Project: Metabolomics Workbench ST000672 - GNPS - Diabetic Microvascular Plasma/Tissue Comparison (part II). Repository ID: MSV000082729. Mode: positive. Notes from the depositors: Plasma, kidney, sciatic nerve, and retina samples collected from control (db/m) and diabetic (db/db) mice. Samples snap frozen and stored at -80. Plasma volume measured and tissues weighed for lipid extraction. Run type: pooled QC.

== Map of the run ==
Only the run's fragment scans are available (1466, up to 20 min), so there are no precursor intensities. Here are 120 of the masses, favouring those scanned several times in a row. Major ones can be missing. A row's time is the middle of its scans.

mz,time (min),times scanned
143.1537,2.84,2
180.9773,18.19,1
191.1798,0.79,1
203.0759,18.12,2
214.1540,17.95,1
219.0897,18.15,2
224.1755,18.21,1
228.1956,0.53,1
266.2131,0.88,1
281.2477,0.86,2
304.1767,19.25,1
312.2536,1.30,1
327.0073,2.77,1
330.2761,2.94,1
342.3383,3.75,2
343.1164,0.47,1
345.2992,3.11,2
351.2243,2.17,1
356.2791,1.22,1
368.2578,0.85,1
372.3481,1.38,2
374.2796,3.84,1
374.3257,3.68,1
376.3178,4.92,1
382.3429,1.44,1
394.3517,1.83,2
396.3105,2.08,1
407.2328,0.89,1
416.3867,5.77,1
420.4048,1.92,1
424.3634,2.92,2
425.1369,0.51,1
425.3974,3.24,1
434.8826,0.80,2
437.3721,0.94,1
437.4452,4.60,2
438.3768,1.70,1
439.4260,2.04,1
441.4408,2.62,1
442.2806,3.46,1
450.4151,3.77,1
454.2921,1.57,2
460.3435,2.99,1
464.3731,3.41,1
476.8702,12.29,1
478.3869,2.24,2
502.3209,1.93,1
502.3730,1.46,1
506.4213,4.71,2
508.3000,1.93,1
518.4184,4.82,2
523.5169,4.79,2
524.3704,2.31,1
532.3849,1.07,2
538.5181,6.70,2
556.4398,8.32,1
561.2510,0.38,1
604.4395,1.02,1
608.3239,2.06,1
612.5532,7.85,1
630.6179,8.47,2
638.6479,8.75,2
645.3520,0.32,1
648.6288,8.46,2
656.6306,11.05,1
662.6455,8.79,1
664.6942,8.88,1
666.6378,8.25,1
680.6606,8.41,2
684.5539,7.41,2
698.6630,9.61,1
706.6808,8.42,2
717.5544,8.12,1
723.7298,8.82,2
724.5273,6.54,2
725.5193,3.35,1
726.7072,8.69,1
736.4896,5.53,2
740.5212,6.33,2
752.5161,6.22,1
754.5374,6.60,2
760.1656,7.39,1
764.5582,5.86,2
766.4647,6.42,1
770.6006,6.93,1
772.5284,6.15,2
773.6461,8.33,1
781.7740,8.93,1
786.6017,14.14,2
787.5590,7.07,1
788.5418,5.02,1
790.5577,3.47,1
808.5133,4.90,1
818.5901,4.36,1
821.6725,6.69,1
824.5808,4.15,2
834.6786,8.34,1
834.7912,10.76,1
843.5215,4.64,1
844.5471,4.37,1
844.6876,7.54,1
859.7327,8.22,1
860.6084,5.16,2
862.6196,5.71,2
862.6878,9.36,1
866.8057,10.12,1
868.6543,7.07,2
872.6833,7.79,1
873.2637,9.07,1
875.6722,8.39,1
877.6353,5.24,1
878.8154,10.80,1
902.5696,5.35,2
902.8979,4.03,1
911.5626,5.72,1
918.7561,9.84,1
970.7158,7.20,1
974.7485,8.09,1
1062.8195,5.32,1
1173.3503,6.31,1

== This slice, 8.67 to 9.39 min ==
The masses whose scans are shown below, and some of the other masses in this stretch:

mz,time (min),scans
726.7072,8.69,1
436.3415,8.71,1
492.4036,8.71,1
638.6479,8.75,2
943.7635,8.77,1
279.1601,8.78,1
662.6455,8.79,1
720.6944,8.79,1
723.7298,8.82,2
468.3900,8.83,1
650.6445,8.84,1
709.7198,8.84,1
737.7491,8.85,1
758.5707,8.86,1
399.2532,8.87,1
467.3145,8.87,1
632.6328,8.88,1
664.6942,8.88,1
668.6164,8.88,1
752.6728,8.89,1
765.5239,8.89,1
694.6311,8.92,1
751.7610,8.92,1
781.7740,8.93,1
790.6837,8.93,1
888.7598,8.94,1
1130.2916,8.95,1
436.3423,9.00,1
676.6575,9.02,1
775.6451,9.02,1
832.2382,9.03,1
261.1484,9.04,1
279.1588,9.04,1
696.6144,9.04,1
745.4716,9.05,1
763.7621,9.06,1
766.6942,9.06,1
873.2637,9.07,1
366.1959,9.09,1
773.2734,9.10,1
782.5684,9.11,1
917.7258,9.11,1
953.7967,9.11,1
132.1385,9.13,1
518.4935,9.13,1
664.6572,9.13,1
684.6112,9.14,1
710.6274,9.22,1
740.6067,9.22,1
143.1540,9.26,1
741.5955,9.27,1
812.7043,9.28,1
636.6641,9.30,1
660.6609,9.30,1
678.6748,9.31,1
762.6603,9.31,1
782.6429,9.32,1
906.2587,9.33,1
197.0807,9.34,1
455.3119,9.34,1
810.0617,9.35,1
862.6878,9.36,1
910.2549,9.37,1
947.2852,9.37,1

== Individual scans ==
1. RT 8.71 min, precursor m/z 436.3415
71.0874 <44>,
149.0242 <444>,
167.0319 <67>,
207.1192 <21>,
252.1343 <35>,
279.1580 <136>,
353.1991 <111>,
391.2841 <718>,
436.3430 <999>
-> C26H46NO4+; most likely C26H42O4 as [M+NH4]+. No structure assigned. (p = 0.93). Likely class: Benzene and substituted derivatives.
Fragment ions: 149.0242 C8H5O3+; 279.1580 C16H23O4+; 391.2841 C24H39O4+ (loss of C2H7N); 436.3430 C26H46NO4+ precursor

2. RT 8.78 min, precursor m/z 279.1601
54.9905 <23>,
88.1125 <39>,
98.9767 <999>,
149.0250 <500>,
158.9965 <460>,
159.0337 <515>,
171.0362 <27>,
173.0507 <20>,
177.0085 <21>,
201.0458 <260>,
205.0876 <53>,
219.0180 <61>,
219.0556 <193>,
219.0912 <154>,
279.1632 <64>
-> Probably not a sample metabolite as such: calcium adduct ion, CaC10H27N2O4+. (p = 0.73)

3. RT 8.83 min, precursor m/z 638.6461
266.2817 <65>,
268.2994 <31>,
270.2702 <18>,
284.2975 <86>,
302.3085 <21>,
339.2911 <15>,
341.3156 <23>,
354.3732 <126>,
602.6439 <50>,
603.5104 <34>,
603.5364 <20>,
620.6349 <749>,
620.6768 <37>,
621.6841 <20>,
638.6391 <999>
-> Candidate ion formulas, none certain: C41H84NO3+, score 0.91. The first would be C41H83NO3 as [M+H]+. Assuming C41H84NO3+: peaks explained: 620.6349 C41H82NO2+, 354.3732 C23H48NO+, 268.2994 C18H38N+. Mass differences fit H2O to 620.6349.

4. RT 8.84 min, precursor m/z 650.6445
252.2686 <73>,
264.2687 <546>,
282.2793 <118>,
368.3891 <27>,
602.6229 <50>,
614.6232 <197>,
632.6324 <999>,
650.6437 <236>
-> [M+H]+ of Cer 18:1;O2/24:0, C42H83NO3 (rule-based lipid annotation).
Fragment ions: 252.2686 C17H34N+; 264.2687 C18H34N+; 282.2793 C18H36NO+; 602.6229 C41H80NO+ (loss of CH4O2); 614.6232 C42H80NO+ (loss of 2 H2O); 632.6324 C42H82NO2+ (loss of H2O); 650.6437 C42H84NO3+ precursor

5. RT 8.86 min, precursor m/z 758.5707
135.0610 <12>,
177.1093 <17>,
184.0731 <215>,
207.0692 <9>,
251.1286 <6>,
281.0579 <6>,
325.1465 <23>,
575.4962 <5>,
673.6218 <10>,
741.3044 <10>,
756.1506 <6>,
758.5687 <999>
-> PC 34:2, C42H80NO8P, [M+H]+; phosphatidylcholine by its class-specific fragments.
Fragment ions: 184.0731 C5H15NO4P+; 758.5687 C42H81NO8P+ precursor

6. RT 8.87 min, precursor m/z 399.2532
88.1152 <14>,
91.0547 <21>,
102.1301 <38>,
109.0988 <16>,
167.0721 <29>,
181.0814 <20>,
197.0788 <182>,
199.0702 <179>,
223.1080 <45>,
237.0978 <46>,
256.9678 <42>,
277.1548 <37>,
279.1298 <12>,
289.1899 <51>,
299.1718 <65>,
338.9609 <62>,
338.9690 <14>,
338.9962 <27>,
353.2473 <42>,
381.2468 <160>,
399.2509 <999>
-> Best ion formula, uncertain: C25H35O4+.

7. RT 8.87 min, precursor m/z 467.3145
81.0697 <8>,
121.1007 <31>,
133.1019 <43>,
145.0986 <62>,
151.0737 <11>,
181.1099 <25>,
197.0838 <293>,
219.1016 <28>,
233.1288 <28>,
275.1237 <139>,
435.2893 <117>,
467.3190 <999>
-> Mass differences fit CH4O to 435.2893. By mass alone: 133.1019 C10H13+, 121.1007 C9H13+.

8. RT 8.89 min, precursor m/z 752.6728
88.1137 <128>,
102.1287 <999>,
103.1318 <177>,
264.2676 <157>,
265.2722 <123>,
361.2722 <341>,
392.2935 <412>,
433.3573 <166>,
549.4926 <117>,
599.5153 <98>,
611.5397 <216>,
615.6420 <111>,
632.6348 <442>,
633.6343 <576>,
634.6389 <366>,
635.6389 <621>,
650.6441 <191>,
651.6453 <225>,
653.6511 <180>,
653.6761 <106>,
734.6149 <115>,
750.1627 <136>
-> Best ion formula, uncertain: C46H90NO6+. A better scan would help confirm this. (p = 0.80).
Fragment ions: 264.2676 C18H34N+; 361.2722 C23H37O3+; 615.6420 C43H83O+; 632.6348 C42H82NO2+; 650.6441 C42H84NO3+; 653.6511 C45H83NO+•

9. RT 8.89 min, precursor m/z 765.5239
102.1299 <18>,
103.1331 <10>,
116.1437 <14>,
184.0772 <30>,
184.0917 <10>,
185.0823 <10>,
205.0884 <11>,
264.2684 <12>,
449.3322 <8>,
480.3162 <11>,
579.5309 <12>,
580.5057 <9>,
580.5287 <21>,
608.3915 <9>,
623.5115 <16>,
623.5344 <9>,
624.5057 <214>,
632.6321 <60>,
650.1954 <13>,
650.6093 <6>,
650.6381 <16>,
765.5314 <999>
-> Mass differences fit C2H8NO4P to 624.5057. By mass alone: 116.1437 C7H18N+.

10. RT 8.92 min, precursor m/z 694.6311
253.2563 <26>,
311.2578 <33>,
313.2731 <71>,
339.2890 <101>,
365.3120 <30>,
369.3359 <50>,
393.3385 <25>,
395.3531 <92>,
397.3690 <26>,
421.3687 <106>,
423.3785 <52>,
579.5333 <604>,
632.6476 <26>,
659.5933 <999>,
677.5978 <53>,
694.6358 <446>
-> Composition C43H84NO5+; not identified further.

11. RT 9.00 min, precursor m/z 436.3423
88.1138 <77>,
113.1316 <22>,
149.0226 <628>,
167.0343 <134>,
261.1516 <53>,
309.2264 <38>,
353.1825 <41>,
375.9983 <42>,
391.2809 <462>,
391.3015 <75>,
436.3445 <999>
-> C26H46NO4+; most likely C26H42O4 as [M+NH4]+. No structure assigned. (p = 0.80). Likely class: Benzene and substituted derivatives. A better scan would help confirm this.
Fragment ions: 149.0226 C8H5O3+; 167.0343 C8H7O4+; 436.3445 C26H46NO4+ precursor

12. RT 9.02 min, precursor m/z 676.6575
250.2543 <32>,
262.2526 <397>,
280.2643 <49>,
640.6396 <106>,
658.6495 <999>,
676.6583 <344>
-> A weak lead: Cer 44:2;O2, C44H85NO3, [M+H]+. (p = 0.59).
Fragment ions: 262.2526 C18H32N+; 280.2643 C18H34NO+; 640.6396 C44H82NO+ (loss of 2 H2O); 658.6495 C44H84NO2+ (loss of H2O); 676.6583 C44H86NO3+ precursor

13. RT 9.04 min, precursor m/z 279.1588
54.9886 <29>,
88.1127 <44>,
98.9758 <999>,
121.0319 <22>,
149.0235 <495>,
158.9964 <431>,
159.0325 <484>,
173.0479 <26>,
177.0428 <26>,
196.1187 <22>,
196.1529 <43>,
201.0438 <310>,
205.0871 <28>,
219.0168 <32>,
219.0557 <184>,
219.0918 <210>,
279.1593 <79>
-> Probably not a sample metabolite as such: calcium adduct ion, CaC10H27N2O4+. (p = 0.73)

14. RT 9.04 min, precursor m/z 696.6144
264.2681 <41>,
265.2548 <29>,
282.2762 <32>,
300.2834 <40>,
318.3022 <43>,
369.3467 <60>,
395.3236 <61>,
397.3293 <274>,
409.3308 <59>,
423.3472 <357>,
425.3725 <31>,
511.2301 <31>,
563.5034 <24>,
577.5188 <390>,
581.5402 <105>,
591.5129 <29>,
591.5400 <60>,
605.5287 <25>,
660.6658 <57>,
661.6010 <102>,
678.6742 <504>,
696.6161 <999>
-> Best ion formula, uncertain: C42H82NO6+. (p = 0.90). Likely class: Glycerolipids.
Fragment ions: 264.2681 C18H34N+; 265.2548 C18H33O+; 318.3022 C18H40NO3+; 397.3293 C24H45O4+; 409.3308 C25H45O4+; 423.3472 C26H47O4+; 563.5034 C36H67O4+; 577.5188 C37H69O4+; 591.5400 C41H69NO+•; 661.6010 C42H79NO4+•; 696.6161 C42H82NO6+ precursor

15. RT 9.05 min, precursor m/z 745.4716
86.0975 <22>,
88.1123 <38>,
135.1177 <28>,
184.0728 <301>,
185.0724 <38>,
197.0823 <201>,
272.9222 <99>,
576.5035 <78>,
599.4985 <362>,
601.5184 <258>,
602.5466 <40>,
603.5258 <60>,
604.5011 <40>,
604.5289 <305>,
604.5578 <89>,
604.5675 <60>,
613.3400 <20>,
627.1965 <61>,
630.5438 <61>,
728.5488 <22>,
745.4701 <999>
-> By mass alone: 135.1177 C10H15+, 88.1123 C5H14N+, 86.0975 C5H12N+.

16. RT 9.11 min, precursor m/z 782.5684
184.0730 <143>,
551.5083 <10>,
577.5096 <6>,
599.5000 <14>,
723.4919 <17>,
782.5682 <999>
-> C44H81NO8P+; most likely C44H80NO8P as [M+H]+. No structure assigned. (p = 0.81). Likely class: Glycerophospholipids.
Fragment ions: 184.0730 C5H15NO4P+; 723.4919 C41H72O8P+ (loss of C3H9N); 782.5682 C44H81NO8P+ precursor

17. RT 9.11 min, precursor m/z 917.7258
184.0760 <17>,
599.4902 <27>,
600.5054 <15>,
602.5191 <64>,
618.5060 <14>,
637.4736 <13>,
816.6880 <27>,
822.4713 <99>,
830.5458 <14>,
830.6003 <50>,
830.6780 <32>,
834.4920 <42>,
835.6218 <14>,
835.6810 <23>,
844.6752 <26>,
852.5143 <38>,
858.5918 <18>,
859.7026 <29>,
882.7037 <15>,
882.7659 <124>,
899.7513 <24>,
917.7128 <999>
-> Best ion formula, uncertain: C57H98NaO7+. Another ion of the same compound would help confirm this.

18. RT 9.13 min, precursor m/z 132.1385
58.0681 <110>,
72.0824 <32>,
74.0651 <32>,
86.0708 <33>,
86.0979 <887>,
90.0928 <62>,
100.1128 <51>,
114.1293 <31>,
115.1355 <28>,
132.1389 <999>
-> Composition C7H18NO+; not identified further. A better scan would help confirm this.

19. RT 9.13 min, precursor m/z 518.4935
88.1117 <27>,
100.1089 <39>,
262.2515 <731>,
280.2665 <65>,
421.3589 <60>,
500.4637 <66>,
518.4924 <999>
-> Best ion formula, uncertain: C34H64NO2+. (p = 0.72).
Fragment ions: 262.2515 C18H32N+; 518.4924 C34H64NO2+ precursor

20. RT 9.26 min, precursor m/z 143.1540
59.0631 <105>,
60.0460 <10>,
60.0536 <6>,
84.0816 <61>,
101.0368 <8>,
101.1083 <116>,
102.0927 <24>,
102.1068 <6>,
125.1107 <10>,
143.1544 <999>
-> C8H19N2+; most likely C8H18N2 as [M+H]+. No structure assigned. (p = 0.87). Likely class: Organonitrogen compounds.
Fragment ions: 84.0816 C5H10N+ (loss of C3H9N); 101.1083 C5H13N2+ (loss of C3H6); 143.1544 C8H19N2+ precursor
Chance of each structure for C8H18N2 [M+H]+: N,N'-di(propan-2-yl)ethene-1,2-diamine, CC(C)NC=CNC(C)C, p=6%; N,N'-di(propan-2-yl)ethanimidamide, CC(=NC(C)C)NC(C)C, p=6%; something else, p=88%

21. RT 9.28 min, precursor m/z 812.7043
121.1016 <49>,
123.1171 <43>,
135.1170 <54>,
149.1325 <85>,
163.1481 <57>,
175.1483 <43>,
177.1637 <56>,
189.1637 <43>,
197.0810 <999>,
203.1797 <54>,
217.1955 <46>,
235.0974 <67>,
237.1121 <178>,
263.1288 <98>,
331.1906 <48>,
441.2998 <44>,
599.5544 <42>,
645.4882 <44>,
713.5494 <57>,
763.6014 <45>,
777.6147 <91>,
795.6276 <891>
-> By mass alone: 163.1481 C12H19+, 149.1325 C11H17+, 135.1170 C10H15+.

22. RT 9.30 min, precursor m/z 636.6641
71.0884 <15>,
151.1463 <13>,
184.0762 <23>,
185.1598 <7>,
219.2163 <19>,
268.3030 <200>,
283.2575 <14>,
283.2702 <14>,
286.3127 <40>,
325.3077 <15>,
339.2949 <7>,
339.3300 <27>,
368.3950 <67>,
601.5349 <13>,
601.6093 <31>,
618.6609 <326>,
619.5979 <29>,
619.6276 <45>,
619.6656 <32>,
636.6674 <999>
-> Best ion formula, uncertain: C42H86NO2+. A better scan would help confirm this.

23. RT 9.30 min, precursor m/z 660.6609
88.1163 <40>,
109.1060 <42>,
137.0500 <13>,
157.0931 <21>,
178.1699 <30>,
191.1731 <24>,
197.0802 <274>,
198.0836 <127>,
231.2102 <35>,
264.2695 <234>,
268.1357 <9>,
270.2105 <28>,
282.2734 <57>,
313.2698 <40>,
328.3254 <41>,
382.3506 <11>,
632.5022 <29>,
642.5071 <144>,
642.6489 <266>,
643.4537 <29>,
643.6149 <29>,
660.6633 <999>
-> Best ion formula, uncertain: C44H86NO2+. A better scan would help confirm this.

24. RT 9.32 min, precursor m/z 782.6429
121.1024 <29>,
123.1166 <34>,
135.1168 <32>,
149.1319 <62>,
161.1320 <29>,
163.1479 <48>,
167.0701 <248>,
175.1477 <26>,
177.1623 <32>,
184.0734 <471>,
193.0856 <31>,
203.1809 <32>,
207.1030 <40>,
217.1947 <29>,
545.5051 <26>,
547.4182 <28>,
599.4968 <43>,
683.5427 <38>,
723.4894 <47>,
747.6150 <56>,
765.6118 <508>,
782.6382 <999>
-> By mass alone: 163.1479 C12H19+, 135.1168 C10H15+, 123.1166 C9H15+, 121.1024 C9H13+.

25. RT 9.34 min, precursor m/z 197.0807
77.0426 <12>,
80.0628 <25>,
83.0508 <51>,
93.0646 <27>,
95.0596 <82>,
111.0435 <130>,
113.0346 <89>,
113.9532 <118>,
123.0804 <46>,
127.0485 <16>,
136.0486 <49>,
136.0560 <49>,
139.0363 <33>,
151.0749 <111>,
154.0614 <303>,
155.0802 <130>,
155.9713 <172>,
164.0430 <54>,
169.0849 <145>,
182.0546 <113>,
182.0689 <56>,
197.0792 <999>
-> Mass differences fit CH2O2 to 151.0749, C2H2O3 to 123.0804.

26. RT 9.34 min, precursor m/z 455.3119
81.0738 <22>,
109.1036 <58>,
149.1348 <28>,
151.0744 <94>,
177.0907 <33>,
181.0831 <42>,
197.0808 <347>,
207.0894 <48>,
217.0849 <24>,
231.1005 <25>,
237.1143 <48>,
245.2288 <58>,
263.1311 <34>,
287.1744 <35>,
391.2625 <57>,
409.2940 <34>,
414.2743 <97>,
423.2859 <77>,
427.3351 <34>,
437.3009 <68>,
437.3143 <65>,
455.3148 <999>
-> Mass differences fit H2O to 437.3009, CH4O to 423.2859.

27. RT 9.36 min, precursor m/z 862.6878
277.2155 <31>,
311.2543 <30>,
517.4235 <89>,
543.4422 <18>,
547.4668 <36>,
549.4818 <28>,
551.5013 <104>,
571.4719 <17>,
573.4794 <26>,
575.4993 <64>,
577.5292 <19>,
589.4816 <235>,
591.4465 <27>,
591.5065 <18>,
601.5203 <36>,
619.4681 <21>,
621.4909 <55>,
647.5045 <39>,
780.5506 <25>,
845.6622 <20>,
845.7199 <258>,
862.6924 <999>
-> triacylglycerol; TG 52:9; C55H88O6; [M+NH4]+.
Fragment ions: 277.2155 C18H29O2+; 517.4235 C33H57O4+; 543.4422 C35H59O4+; 551.5013 C35H67O4+; 571.4719 C37H63O4+; 573.4794 C36H63NO4+•; 589.4816 C37H65O5+; 591.4465 C35H61NO6+•; 601.5203 C39H69O4+; 621.4909 C41H65O4+; 647.5045 C43H67O4+; 845.6622 C55H89O6+ (loss of NH3); 862.6924 C55H92NO6+ precursor

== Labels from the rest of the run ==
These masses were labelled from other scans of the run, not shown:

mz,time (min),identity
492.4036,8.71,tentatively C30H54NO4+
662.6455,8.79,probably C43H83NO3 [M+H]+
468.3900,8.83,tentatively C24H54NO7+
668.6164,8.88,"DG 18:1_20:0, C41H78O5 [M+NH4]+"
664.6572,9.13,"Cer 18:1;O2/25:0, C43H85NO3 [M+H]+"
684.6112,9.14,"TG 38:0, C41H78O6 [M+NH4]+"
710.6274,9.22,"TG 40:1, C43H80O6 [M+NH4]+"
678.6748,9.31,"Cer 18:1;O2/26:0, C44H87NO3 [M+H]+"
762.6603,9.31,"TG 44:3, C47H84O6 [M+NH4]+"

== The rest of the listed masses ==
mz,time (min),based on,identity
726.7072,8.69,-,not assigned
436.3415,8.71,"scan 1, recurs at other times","probably C26H42O4 [M+NH4]+ (perhaps background, or a peak's tail)"
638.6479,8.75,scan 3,not assigned
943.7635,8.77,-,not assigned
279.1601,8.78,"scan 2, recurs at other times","probably a calcium adduct ion (perhaps background, or a peak's tail)"
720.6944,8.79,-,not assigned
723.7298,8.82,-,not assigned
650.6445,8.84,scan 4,"Cer 18:1;O2/24:0, C42H83NO3 [M+H]+"
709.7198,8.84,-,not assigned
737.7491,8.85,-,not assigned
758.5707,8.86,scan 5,"PC 34:2, C42H80NO8P [M+H]+"
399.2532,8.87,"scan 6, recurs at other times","tentatively C25H35O4+ (perhaps background, or a peak's tail)"
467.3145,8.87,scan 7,not assigned
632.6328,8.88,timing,probably [M+H-H2O]+ of the molecule that gives 650.6445 (Cer 18:1;O2/24:0)
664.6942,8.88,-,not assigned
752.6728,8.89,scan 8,tentatively C46H90NO6+
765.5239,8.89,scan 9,not assigned
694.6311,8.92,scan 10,probably C43H84NO5+
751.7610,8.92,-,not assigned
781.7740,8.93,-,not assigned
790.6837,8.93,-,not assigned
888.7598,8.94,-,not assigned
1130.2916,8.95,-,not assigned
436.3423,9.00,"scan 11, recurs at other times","probably C26H42O4 [M+NH4]+ (perhaps background, or a peak's tail)"
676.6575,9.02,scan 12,"tentatively Cer 44:2;O2, C44H85NO3 [M+H]+"
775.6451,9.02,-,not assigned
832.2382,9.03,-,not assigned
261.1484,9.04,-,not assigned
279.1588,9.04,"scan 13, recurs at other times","probably a calcium adduct ion (perhaps background, or a peak's tail)"
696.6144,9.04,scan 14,tentatively C42H82NO6+
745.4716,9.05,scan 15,not assigned
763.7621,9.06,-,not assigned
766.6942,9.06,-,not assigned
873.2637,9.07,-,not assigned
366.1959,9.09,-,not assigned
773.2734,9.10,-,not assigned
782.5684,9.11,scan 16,probably C44H80NO8P [M+H]+
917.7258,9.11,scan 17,tentatively C57H98NaO7+
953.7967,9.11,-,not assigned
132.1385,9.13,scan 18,probably C7H18NO+
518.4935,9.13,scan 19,tentatively C34H64NO2+
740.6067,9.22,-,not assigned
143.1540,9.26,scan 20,probably C8H18N2 [M+H]+
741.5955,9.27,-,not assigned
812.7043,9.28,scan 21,not assigned
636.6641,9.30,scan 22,tentatively C42H86NO2+
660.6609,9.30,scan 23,tentatively C44H86NO2+
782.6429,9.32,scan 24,not assigned
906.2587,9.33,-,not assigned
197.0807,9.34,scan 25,not assigned
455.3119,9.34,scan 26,not assigned
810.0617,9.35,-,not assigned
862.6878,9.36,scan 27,"TG 52:9, C55H88O6 [M+NH4]+"
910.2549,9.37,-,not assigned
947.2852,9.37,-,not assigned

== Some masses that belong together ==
- At 8.84 min, 2 masses probably come from one molecule, Cer 18:1;O2/24:0 (C42H83NO3): 650.6445 [M+H]+ and 632.6328 [M+H-H2O]+.